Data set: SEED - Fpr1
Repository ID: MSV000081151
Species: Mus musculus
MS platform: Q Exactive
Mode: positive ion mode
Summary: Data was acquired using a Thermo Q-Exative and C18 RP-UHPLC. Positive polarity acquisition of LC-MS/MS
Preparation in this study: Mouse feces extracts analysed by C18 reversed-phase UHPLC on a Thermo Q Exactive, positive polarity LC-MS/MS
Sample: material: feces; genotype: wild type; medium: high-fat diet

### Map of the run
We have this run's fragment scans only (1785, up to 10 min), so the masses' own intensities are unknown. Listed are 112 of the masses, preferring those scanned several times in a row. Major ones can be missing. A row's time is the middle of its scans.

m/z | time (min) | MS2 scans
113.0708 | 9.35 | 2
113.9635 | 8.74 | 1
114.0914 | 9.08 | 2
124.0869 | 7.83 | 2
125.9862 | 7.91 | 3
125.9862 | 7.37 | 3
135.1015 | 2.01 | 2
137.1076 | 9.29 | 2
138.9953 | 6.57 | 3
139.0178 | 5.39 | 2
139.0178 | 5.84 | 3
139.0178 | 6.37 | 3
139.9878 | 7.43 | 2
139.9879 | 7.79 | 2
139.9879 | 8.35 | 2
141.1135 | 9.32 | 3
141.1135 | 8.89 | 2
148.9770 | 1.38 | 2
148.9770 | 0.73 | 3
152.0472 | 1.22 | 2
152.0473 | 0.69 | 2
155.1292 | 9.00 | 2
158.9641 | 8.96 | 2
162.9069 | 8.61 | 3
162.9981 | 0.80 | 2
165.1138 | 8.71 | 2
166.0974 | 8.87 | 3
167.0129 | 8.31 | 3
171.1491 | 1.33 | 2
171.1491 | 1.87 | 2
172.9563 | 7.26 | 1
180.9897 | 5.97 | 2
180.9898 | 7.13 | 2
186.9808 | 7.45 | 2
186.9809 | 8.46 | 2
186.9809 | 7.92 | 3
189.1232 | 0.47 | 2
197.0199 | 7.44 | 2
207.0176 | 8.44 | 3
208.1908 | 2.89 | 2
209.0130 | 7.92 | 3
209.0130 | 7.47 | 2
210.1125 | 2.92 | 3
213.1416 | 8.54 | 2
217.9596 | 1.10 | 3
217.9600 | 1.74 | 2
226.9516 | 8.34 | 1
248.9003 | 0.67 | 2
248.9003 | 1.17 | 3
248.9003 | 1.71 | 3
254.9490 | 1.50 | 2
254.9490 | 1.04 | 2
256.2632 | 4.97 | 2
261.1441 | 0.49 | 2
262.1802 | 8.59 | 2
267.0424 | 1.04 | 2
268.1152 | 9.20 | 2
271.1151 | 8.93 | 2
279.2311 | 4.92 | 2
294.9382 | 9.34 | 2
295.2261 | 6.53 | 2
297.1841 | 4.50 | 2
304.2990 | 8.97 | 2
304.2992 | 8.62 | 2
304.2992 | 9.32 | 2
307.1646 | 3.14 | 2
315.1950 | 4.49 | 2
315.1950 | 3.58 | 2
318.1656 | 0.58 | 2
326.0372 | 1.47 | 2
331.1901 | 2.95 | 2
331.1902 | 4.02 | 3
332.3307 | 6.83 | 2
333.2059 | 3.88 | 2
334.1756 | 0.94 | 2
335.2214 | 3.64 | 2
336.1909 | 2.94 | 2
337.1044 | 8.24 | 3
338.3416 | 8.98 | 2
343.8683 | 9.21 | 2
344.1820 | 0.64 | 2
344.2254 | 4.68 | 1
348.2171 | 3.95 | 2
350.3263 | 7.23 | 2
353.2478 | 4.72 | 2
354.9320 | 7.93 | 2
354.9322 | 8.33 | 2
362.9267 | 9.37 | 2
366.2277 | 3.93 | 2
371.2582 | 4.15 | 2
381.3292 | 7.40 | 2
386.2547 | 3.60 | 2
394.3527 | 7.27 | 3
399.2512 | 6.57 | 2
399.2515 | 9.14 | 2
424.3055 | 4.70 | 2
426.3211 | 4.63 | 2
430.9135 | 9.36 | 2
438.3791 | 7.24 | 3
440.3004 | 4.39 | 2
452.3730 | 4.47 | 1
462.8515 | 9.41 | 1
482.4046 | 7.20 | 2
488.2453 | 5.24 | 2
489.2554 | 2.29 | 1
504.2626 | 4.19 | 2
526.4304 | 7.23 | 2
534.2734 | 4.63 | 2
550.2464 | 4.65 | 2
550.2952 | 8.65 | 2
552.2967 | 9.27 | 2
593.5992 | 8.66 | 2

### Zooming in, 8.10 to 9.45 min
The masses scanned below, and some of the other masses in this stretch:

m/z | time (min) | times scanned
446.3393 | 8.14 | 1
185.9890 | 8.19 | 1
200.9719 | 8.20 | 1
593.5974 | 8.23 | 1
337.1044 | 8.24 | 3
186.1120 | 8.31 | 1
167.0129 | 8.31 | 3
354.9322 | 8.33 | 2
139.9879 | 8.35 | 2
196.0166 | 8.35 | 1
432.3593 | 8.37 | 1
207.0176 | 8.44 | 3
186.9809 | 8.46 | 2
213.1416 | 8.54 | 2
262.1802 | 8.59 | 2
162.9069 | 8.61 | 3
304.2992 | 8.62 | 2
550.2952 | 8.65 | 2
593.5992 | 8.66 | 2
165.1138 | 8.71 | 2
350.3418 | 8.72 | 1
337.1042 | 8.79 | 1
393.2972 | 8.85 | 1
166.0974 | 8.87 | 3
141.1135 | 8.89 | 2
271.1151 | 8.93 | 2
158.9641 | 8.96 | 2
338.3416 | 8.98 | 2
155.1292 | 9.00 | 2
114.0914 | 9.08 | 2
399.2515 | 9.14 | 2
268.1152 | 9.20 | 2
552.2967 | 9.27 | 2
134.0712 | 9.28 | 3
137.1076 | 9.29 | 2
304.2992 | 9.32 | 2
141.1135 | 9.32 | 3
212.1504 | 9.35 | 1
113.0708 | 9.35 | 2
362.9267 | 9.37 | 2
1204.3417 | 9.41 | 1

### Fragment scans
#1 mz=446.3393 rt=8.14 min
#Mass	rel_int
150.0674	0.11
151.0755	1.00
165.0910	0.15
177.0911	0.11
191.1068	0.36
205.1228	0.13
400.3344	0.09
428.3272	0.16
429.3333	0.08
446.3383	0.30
Formula candidates: C24H49NO4P+ 0.58; C26H44N3O3+ 0.39. Top candidate: [M+H]+ of C24H48NO4P.

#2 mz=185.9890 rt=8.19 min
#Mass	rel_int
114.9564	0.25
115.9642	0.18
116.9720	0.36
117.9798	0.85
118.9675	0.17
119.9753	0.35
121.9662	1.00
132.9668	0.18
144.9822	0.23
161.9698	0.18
Likely inorganic or metal-containing ion. (p = 0.80)

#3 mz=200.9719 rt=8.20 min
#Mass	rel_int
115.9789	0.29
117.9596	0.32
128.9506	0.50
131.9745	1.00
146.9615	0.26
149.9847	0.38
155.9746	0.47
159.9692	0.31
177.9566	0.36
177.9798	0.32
Reads as iron adduct ion (FeC5H7NO4+). (p = 0.97)

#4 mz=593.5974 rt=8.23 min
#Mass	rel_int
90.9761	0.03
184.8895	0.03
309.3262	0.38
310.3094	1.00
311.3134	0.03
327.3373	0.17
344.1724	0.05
[M+H]+ of C38H76N2O2; probably CCCCCCCCCCCCCCCCCC(=O)NCCNC(=O)CCCCCCCCCCCCCCCCC or a near isomer. (p = 0.75). Likely class: Fatty Acyls.
Peaks: 327.3373: C20H43N2O+ | 310.3094: C20H40NO+ | 309.3262: C20H41N2+

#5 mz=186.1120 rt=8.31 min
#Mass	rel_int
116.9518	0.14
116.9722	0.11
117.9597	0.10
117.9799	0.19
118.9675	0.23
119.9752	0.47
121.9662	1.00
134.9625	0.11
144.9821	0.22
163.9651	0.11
Likely inorganic or metal-containing ion. (p = 0.80)

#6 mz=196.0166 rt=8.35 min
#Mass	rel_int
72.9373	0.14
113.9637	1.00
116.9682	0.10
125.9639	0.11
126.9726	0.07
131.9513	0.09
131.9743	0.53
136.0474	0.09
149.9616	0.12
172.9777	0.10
Likely inorganic or metal-containing ion. (p = 0.80)

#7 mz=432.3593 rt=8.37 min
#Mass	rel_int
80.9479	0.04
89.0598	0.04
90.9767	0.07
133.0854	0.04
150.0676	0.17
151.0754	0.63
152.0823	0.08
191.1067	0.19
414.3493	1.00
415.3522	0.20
Precursor loses H2O to 414.3493. Formula candidates: C26H46N3O2+ 0.76. Top candidate: [M+H]+ of C26H45N3O2. Under C26H46N3O2+: fragments: 414.3493 C26H44N3O+, 191.1067 C12H15O2+, 152.0823 C7H10N3O+, 151.0754 C9H11O2+.

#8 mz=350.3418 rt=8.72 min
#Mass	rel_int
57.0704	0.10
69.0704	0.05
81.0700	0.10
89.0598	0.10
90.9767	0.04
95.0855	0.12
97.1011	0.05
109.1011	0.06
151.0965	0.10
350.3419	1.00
Tentative composition C23H44NO+. A better scan would help confirm this. (p = 0.80).
Peaks: 350.3419: C23H44NO+ (precursor) | 109.1011: C8H13+ | 97.1011: C7H13+ | 95.0855: C7H11+ | 81.0700: C6H9+ | 69.0704: C5H9+ | 57.0704: C4H9+

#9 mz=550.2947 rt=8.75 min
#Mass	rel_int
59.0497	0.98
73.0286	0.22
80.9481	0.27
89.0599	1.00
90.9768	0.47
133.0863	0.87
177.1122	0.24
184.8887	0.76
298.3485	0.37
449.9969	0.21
Small ions: 133.0863 C6H13O3+, 89.0599 C4H9O2+, 73.0286 C3H5O2+, 59.0497 C3H7O+.

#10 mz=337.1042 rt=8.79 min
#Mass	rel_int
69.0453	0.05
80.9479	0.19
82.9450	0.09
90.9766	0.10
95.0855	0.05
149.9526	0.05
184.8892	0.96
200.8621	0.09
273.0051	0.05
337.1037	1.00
Small ions: 95.0855 C7H11+, 69.0453 C3H5N2+.

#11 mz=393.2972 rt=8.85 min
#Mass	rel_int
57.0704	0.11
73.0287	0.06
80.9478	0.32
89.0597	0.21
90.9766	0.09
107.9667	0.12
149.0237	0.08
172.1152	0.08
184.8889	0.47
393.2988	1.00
Small ions: 89.0597 C4H9O2+, 73.0287 C3H5O2+, 57.0704 C4H9+.

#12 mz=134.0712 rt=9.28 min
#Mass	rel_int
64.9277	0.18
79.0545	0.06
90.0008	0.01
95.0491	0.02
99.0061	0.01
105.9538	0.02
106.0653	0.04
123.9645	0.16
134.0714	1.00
Composition C7H8N3+; not identified further.

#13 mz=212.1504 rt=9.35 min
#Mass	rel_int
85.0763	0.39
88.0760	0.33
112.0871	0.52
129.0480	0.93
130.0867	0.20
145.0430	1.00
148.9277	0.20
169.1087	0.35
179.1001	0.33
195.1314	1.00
Small ions: 85.0763 C4H9N2+.

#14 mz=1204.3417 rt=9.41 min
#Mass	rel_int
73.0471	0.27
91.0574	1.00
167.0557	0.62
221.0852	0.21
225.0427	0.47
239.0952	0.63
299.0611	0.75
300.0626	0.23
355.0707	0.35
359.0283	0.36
Likely siloxane background ion. (p = 0.95)

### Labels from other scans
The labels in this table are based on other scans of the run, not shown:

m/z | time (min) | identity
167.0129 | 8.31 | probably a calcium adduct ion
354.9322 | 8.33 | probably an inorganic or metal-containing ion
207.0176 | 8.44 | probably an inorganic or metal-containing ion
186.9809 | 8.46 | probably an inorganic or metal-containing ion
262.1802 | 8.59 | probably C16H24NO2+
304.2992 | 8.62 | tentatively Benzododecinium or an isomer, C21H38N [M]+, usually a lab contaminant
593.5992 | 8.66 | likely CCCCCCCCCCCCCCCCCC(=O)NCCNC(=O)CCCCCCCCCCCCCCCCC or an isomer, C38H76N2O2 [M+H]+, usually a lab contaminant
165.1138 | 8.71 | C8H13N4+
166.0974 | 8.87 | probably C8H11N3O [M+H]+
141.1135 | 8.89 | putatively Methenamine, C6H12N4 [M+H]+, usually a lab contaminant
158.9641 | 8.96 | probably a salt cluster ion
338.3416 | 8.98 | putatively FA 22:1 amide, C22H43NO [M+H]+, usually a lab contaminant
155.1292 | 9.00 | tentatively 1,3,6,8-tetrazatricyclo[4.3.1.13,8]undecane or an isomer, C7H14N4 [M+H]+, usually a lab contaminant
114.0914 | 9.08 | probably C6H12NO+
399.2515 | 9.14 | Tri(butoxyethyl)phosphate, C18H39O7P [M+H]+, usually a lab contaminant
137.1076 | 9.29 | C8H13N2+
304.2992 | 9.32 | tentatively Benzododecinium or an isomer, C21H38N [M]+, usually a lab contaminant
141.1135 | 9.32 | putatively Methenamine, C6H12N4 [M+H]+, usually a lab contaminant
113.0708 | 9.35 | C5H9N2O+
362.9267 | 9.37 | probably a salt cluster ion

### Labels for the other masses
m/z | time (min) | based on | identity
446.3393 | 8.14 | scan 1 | not assigned
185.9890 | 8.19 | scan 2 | probably an inorganic or metal-containing ion
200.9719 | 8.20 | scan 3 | probably an iron adduct ion
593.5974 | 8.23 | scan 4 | likely CCCCCCCCCCCCCCCCCC(=O)NCCNC(=O)CCCCCCCCCCCCCCCCC or an isomer, C38H76N2O2 [M+H]+, usually a lab contaminant
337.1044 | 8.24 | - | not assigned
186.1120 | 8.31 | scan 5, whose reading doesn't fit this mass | not assigned
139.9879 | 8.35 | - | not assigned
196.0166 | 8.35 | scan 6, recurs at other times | probably an inorganic or metal-containing ion (perhaps background, or a peak's tail)
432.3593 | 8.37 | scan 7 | not assigned
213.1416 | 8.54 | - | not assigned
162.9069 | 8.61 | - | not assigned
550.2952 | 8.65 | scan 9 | not assigned
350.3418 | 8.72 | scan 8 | tentatively C23H44NO+
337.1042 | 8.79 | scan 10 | not assigned
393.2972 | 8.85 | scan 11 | not assigned
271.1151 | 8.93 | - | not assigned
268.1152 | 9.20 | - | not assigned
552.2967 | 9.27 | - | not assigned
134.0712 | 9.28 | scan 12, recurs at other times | probably C7H8N3+ (perhaps background, or a peak's tail)
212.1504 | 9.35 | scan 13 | not assigned
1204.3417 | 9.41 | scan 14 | probably a siloxane background ion